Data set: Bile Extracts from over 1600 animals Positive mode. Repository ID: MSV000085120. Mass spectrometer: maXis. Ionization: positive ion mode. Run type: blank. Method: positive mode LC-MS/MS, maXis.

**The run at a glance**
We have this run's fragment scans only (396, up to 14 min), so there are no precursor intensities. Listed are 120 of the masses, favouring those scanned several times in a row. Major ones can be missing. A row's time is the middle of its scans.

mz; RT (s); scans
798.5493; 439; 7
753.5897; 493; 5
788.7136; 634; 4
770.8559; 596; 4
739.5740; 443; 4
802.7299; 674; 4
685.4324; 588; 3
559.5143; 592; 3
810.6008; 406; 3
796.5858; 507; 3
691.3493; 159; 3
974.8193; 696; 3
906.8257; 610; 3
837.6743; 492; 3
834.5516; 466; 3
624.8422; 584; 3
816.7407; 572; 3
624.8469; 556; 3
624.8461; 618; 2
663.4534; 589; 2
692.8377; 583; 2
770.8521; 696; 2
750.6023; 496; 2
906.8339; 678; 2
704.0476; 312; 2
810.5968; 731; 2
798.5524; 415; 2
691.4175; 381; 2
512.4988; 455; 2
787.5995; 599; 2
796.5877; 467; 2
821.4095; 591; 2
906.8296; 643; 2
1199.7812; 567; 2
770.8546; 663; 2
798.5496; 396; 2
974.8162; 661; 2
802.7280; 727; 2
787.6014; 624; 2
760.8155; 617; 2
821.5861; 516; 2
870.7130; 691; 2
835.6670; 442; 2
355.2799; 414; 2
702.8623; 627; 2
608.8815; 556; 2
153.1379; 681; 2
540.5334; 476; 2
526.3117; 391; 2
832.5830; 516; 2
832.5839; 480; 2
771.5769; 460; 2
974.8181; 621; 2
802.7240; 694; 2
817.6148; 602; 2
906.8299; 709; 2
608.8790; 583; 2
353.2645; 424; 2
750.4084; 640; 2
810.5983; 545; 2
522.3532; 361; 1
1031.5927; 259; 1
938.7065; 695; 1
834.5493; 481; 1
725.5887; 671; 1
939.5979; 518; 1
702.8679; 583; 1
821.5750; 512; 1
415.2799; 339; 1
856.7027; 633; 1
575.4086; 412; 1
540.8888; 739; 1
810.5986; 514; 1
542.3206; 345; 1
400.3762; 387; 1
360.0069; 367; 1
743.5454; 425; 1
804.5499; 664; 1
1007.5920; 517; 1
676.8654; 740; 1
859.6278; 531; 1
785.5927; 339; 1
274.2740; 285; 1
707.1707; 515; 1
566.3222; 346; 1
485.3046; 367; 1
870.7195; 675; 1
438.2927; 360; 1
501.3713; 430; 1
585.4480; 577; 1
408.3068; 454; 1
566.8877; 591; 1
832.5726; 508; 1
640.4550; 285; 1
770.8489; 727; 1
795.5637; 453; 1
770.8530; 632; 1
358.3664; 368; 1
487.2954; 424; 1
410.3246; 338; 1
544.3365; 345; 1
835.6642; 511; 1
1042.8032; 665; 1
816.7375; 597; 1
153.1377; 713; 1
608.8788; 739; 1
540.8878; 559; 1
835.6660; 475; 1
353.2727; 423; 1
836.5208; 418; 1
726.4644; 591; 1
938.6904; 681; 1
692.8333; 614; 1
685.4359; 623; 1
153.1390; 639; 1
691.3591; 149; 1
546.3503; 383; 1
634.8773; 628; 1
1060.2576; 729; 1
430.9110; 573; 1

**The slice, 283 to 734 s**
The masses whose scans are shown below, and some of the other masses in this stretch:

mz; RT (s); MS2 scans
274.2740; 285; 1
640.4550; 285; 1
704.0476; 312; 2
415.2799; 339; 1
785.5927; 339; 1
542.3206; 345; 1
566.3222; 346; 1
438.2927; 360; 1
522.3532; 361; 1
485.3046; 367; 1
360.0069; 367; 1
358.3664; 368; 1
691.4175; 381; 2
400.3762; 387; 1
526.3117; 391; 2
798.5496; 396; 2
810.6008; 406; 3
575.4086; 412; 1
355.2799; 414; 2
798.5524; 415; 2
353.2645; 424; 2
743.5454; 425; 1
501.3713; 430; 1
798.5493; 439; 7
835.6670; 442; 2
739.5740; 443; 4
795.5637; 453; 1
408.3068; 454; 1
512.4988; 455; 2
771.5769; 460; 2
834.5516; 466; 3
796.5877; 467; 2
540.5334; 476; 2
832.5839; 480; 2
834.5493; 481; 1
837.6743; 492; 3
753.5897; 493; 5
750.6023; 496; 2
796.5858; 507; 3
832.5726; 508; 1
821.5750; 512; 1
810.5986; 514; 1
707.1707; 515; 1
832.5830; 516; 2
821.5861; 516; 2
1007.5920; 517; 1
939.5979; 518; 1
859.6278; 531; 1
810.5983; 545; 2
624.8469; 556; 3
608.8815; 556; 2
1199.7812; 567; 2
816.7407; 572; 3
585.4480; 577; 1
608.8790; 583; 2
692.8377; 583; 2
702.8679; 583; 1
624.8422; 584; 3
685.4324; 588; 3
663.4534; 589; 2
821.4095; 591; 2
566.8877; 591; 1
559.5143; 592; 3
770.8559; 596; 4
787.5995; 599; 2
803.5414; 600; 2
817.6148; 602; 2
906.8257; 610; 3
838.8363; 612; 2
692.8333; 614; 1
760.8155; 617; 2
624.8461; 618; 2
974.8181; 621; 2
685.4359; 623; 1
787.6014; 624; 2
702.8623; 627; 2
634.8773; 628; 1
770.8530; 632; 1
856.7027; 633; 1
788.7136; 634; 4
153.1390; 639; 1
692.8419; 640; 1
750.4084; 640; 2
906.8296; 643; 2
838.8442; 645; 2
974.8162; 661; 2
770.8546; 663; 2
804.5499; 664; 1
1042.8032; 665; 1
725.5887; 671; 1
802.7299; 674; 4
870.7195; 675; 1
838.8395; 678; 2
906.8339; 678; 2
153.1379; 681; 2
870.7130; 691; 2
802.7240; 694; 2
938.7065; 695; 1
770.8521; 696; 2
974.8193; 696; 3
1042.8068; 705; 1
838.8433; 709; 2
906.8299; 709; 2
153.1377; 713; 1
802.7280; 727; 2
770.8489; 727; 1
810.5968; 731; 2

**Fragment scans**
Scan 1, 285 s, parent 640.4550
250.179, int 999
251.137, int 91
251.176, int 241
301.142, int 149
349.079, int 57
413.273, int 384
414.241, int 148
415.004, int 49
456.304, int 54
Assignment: Ranked ion formulas (unconfirmed): C32H67NO9P+ 0.11. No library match.

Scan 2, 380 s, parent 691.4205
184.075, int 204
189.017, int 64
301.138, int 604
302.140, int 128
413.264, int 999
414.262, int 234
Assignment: C40H60NaO8+; most likely C40H60O8 as [M+Na]+. No structure assigned. Estimated probability 0.80.
Fragment ions:
- m/z 301.138 C16H22NaO4+
- m/z 413.264 C24H38NaO4+

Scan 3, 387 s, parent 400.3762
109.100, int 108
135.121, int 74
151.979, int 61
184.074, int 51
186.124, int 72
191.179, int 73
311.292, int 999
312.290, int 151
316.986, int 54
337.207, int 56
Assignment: Ranked ion formulas (unconfirmed): C24H50NO3+ 0.63. Top candidate: [M+H]+ of C24H49NO3. If C24H50NO3+: assigned ions: 312.290 C19H38NO2+, 311.292 C20H39O2+, 191.179 C14H23+, 109.100 C8H13+. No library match.

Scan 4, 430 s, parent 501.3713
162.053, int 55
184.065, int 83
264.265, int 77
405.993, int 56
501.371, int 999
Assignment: Best ion formula, uncertain: C32H51O4+. What was isolated is the M+2 isotope of that ion.

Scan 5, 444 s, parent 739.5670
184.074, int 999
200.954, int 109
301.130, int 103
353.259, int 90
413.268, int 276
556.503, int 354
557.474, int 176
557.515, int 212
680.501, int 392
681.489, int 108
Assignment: The ion is C40H81N2NaO6P+. A better scan would help confirm this. Estimated probability 0.92.
Fragment ions:
- m/z 680.501 C37H72NNaO6P+ (C3H9N lost)
- m/z 681.489 C36H71N2NaO6P+ (C4H10 lost)

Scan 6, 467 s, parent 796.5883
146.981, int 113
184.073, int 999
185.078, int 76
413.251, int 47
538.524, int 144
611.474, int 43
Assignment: C45H83NO8P+; most likely C45H82NO8P as [M+H]+. No structure assigned. Estimated probability 0.76. Likely class: Glycerophospholipids.
Fragment ions:
- m/z 184.073 C5H15NO4P+

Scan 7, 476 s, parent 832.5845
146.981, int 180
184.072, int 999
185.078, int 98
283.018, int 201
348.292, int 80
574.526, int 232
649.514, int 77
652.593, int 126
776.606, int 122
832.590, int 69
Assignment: Likely the lipid PC 40:7 (C48H82NO8P, [M+H]+). Estimated probability 0.84.
Fragment ions:
- m/z 184.072 C5H15NO4P+
- m/z 348.292 C22H38NO2+
- m/z 832.590 C48H83NO8P+ (precursor)

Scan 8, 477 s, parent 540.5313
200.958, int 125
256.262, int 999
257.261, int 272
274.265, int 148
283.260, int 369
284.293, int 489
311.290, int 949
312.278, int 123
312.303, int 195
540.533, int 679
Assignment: Best ion formula, uncertain: C34H70NO3+. A better scan would help confirm this.

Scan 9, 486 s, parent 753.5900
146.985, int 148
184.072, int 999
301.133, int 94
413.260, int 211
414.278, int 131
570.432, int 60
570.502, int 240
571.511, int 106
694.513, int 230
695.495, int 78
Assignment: C43H82N2O6P+; most likely C43H81N2O6P as [M+H]+. No structure assigned. Estimated probability 0.76. Likely class: Sphingolipids.
Fragment ions:
- m/z 146.985 C4H4O4P+
- m/z 184.072 C5H15NO4P+
- m/z 570.432 C32H61NO5P+
- m/z 694.513 C40H73NO6P+ (C3H9N lost)

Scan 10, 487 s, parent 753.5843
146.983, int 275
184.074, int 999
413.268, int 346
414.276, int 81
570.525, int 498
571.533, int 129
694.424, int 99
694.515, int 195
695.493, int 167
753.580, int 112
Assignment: Best ion formula, uncertain: C41H83N2NaO6P+. Estimated probability 0.81. Likely class: Sphingolipids.
Fragment ions:
- m/z 146.983 C4H4O4P+
- m/z 694.515 C38H74NNaO6P+ (C3H9N lost)
- m/z 753.580 C41H83N2NaO6P+ (precursor)

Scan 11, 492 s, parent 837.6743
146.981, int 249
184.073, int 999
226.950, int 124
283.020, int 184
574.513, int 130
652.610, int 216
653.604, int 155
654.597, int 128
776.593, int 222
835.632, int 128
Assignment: Best ion formula, uncertain: C47H95N2NaO6P+. A better scan would help confirm this. Estimated probability 0.88.
Fragment ions:
- m/z 146.981 C2H5NaO4P+

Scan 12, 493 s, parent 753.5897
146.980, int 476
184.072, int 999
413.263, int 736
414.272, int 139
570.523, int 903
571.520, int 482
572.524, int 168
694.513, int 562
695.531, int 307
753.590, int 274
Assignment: Best ion formula, uncertain: C41H83N2NaO6P+. Estimated probability 0.88. Likely class: Sphingolipids.
Fragment ions:
- m/z 414.272 C20H42NNaO4P+
- m/z 694.513 C38H74NNaO6P+ (C3H9N lost)
- m/z 695.531 C39H77NaO6P+ (C2H6N2 lost)
- m/z 753.590 C41H83N2NaO6P+ (precursor)

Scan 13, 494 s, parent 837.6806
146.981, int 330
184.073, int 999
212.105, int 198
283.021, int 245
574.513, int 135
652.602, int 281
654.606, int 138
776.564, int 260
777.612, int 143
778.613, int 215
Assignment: A weak lead: SM 44:4;O2, C49H93N2O6P, [M+H]+. Estimated probability 0.56.
Fragment ions:
- m/z 184.073 C5H15NO4P+
- m/z 652.602 C44H78NO2+
- m/z 777.612 C47H86O6P+ (C2H8N2 lost)
- m/z 778.613 C46H85NO6P+ (C3H9N lost)

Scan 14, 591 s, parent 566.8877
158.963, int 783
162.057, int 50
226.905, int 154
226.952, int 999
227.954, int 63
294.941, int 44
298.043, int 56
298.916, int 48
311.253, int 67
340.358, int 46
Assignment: Reads as salt cluster ion. Estimated probability 0.80.

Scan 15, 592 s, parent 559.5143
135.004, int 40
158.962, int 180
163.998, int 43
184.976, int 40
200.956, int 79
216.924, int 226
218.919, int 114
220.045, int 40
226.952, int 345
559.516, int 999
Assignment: Reads as inorganic or metal-containing ion. Estimated probability 0.80.

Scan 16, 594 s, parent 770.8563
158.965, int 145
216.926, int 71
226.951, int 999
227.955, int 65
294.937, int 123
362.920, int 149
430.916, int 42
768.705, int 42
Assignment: Reads as salt cluster ion. Estimated probability 0.90.

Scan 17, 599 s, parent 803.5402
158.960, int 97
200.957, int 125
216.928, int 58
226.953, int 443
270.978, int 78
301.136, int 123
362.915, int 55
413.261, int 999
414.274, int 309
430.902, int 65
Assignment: The ion is C48H76NaO8+. A better scan would help confirm this. Much of the strong signal is not assigned to this ion.

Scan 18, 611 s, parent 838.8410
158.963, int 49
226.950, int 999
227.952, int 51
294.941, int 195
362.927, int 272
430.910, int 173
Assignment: Reads as salt cluster ion. Estimated probability 0.89.

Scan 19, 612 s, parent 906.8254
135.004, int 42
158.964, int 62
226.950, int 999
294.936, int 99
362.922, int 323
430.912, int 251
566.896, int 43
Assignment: Reads as salt cluster ion. Estimated probability 0.90.

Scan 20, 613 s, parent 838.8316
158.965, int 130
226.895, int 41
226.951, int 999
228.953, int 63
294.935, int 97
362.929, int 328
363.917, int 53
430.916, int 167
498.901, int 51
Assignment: Probably not a sample metabolite as such: salt cluster ion, C12H8O20F6Na11+. Estimated probability 0.89.

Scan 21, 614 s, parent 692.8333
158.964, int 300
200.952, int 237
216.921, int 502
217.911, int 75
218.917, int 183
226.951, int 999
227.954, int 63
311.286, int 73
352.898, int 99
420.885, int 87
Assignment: Reads as inorganic or metal-containing ion. Estimated probability 0.80.

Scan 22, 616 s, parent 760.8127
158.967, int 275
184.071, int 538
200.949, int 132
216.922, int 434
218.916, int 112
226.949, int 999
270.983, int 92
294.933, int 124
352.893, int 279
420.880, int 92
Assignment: Probably not a sample metabolite as such: salt cluster ion, C10H10O20ClNa12+. Estimated probability 0.61.

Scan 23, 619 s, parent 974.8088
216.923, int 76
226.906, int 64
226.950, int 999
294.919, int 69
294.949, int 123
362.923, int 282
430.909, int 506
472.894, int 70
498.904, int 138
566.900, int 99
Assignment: Reads as salt cluster ion. Estimated probability 0.67.

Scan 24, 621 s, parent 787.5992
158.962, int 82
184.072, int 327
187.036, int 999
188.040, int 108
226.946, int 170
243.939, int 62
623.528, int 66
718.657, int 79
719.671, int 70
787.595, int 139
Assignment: Best ion formula, uncertain: C44H85NO8P+. What was isolated is the M+1 isotope of that ion. Estimated probability 0.74.

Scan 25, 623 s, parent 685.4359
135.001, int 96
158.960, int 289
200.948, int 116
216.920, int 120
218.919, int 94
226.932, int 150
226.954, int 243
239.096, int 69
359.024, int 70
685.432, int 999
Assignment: Reads as siloxane background ion. A better scan would help confirm this. Estimated probability 0.93.

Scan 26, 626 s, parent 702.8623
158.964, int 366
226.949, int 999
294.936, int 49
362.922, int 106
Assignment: Reads as salt cluster ion. A better scan would help confirm this. Estimated probability 0.80.

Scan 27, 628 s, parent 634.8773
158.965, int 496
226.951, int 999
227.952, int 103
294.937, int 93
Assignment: Reads as salt cluster ion. Estimated probability 0.80.

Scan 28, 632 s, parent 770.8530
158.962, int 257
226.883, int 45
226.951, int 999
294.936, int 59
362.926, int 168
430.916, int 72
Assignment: Reads as salt cluster ion. Estimated probability 0.90.

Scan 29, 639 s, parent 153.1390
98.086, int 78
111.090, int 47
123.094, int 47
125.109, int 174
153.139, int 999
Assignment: The ion is C9H17N2+. A better scan would help confirm this. Estimated probability 0.90.
Fragment ions:
- m/z 125.109 C7H13N2+ (C2H4 lost)
- m/z 153.139 C9H17N2+ (precursor)

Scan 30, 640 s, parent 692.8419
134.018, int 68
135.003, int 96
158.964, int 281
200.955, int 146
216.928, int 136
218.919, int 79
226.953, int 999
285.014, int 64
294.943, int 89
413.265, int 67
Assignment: Reads as inorganic or metal-containing ion. Estimated probability 0.80.

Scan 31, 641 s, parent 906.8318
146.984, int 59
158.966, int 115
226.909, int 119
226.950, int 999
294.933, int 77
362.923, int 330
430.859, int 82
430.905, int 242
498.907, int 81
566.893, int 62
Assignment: Reads as salt cluster ion. A better scan would help confirm this. Estimated probability 0.88.

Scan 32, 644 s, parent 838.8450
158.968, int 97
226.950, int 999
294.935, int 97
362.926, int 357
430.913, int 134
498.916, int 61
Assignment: Probably not a sample metabolite as such: salt cluster ion, C12H8O20F6Na11+. Estimated probability 0.89.

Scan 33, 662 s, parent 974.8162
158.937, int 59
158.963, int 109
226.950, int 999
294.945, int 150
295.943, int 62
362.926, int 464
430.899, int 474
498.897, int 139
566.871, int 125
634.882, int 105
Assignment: Best ion formula, uncertain: C63H108NO6+. A better scan would help confirm this. Much of the strong signal is not assigned to this ion.

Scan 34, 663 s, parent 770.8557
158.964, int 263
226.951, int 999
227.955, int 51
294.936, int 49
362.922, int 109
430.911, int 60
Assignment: Reads as salt cluster ion. A better scan would help confirm this. Estimated probability 0.87.

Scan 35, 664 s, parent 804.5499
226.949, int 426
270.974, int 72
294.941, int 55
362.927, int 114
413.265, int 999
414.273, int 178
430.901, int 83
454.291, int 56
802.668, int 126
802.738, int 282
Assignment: Best ion formula, uncertain: C46H79NO8P+. A better scan would help confirm this. Estimated probability 0.72.

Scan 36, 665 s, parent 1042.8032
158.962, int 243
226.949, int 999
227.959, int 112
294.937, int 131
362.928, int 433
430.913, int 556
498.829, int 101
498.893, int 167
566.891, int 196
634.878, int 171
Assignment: Reads as salt cluster ion. Estimated probability 0.70.

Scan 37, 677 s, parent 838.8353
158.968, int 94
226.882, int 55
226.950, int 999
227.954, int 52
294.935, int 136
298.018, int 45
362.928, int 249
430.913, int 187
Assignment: Reads as salt cluster ion. Estimated probability 0.89.

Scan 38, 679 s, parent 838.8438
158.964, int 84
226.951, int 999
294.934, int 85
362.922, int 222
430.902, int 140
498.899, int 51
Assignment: Reads as salt cluster ion. Estimated probability 0.89.

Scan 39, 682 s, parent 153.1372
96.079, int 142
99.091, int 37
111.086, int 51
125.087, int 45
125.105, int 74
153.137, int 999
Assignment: Best ion formula, uncertain: C9H17N2+.

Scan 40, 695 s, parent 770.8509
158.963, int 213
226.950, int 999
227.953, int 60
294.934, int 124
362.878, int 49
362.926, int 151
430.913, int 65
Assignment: Reads as salt cluster ion. Estimated probability 0.90.

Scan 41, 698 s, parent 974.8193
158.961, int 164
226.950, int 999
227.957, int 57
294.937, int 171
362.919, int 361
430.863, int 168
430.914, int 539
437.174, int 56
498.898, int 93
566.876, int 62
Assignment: Reads as salt cluster ion. Estimated probability 0.65.

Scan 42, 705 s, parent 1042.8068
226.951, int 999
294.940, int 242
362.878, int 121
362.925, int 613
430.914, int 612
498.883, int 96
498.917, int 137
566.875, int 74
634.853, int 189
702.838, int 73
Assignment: Best ion formula, uncertain: C64H109NNaO8+. Another ion of the same compound would help confirm this. Much of the strong signal is not assigned to this ion.

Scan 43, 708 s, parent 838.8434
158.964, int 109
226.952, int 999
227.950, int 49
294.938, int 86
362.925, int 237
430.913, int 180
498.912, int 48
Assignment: Reads as salt cluster ion. Estimated probability 0.89.

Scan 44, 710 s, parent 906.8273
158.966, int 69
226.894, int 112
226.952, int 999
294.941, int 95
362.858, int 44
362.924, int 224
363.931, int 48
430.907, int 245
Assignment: Reads as salt cluster ion. Estimated probability 0.90.

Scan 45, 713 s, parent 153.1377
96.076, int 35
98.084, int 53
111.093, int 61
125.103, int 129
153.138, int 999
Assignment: The ion is C9H17N2+. A better scan would help confirm this.

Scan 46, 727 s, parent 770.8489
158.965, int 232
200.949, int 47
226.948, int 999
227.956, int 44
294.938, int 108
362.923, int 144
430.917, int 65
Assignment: Reads as salt cluster ion. Estimated probability 0.90.

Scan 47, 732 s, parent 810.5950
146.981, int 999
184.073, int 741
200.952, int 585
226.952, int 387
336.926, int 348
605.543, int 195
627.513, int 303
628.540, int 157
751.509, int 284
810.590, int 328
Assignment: Best ion formula, uncertain: C46H85NO8P+.

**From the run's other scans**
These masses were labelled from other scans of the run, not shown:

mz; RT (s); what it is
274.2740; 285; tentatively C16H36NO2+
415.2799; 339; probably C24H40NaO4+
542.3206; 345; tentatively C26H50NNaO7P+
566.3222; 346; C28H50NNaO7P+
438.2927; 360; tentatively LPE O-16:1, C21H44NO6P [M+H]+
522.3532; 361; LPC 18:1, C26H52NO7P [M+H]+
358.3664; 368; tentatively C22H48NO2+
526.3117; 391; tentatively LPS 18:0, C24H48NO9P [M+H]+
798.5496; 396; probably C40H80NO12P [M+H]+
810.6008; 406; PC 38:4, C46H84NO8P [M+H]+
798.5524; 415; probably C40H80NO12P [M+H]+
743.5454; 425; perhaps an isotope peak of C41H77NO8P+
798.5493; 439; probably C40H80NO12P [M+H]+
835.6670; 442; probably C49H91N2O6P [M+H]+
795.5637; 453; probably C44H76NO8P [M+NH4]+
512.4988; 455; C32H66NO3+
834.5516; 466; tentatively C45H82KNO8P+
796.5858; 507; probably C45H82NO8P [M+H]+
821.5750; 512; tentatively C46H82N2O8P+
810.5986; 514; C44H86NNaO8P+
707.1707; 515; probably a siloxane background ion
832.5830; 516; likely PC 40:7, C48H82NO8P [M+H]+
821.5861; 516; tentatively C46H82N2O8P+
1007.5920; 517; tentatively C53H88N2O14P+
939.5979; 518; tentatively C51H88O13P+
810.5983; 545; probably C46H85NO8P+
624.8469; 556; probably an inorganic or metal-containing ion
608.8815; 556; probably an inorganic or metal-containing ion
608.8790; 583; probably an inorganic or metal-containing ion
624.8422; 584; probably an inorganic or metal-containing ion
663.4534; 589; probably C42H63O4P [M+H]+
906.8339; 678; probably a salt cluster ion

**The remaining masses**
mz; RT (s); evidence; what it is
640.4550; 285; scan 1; not assigned
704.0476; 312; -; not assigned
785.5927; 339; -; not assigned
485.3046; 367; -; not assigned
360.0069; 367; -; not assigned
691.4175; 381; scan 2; probably C40H60O8 [M+Na]+
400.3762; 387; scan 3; not assigned
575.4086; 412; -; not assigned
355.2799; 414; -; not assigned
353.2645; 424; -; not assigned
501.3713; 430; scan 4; perhaps an isotope peak of C32H51O4+
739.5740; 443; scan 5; probably C40H81N2NaO6P+
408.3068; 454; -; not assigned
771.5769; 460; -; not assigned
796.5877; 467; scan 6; probably C45H82NO8P [M+H]+
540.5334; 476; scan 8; tentatively C34H70NO3+
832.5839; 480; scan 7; likely PC 40:7, C48H82NO8P [M+H]+
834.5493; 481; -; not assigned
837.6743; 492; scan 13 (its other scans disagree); tentatively SM 44:4;O2, C49H93N2O6P [M+H]+
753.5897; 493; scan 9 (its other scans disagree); probably C43H81N2O6P [M+H]+
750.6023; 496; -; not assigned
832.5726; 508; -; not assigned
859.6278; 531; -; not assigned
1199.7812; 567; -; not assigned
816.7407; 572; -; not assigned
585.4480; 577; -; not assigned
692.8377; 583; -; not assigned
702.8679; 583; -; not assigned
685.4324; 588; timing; probably [M+Na]+ of the molecule that gives 663.4534 (C42H63O4P)
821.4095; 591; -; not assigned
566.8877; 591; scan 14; probably a salt cluster ion
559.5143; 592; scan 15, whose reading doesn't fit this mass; not assigned
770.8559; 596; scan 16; probably a salt cluster ion
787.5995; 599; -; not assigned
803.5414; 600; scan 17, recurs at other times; probably C48H76NaO8+ (the spectrum may be mixed) (perhaps background, or a peak's tail)
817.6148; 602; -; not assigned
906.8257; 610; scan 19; probably a salt cluster ion
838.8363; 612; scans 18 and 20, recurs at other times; probably a salt cluster ion (perhaps background, or a peak's tail)
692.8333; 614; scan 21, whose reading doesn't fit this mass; not assigned
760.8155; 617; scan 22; probably a salt cluster ion
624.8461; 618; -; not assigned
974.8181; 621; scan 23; probably a salt cluster ion
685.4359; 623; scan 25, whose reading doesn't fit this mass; not assigned
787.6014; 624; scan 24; perhaps an isotope peak of C44H85NO8P+
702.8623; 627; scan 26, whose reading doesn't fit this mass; not assigned
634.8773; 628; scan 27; probably a salt cluster ion
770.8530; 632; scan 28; probably a salt cluster ion
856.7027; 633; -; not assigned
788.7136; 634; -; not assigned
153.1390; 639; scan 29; probably C9H17N2+
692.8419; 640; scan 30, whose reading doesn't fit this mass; not assigned
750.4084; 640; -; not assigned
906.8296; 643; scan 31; probably a salt cluster ion
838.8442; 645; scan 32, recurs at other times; probably a salt cluster ion (perhaps background, or a peak's tail)
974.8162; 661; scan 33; tentatively C63H108NO6+ (the spectrum may be mixed)
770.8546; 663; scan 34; probably a salt cluster ion
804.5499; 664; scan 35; tentatively C46H79NO8P+
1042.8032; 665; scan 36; probably a salt cluster ion
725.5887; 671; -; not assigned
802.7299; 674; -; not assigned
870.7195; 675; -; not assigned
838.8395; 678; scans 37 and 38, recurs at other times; probably a salt cluster ion (perhaps background, or a peak's tail)
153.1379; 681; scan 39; tentatively C9H17N2+
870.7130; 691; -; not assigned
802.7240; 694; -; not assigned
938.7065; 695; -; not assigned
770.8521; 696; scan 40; probably a salt cluster ion
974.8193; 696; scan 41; probably a salt cluster ion
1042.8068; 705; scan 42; tentatively C64H109NNaO8+ (the spectrum may be mixed)
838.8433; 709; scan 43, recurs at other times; probably a salt cluster ion (perhaps background, or a peak's tail)
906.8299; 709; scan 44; probably a salt cluster ion
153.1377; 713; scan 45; probably C9H17N2+
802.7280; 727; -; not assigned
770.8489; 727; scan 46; probably a salt cluster ion
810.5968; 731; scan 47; tentatively C46H85NO8P+

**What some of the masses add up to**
- At 589 s, 2 masses probably come from one molecule, C42H63O4P: 663.4534 [M+H]+ and 685.4324 [M+Na]+.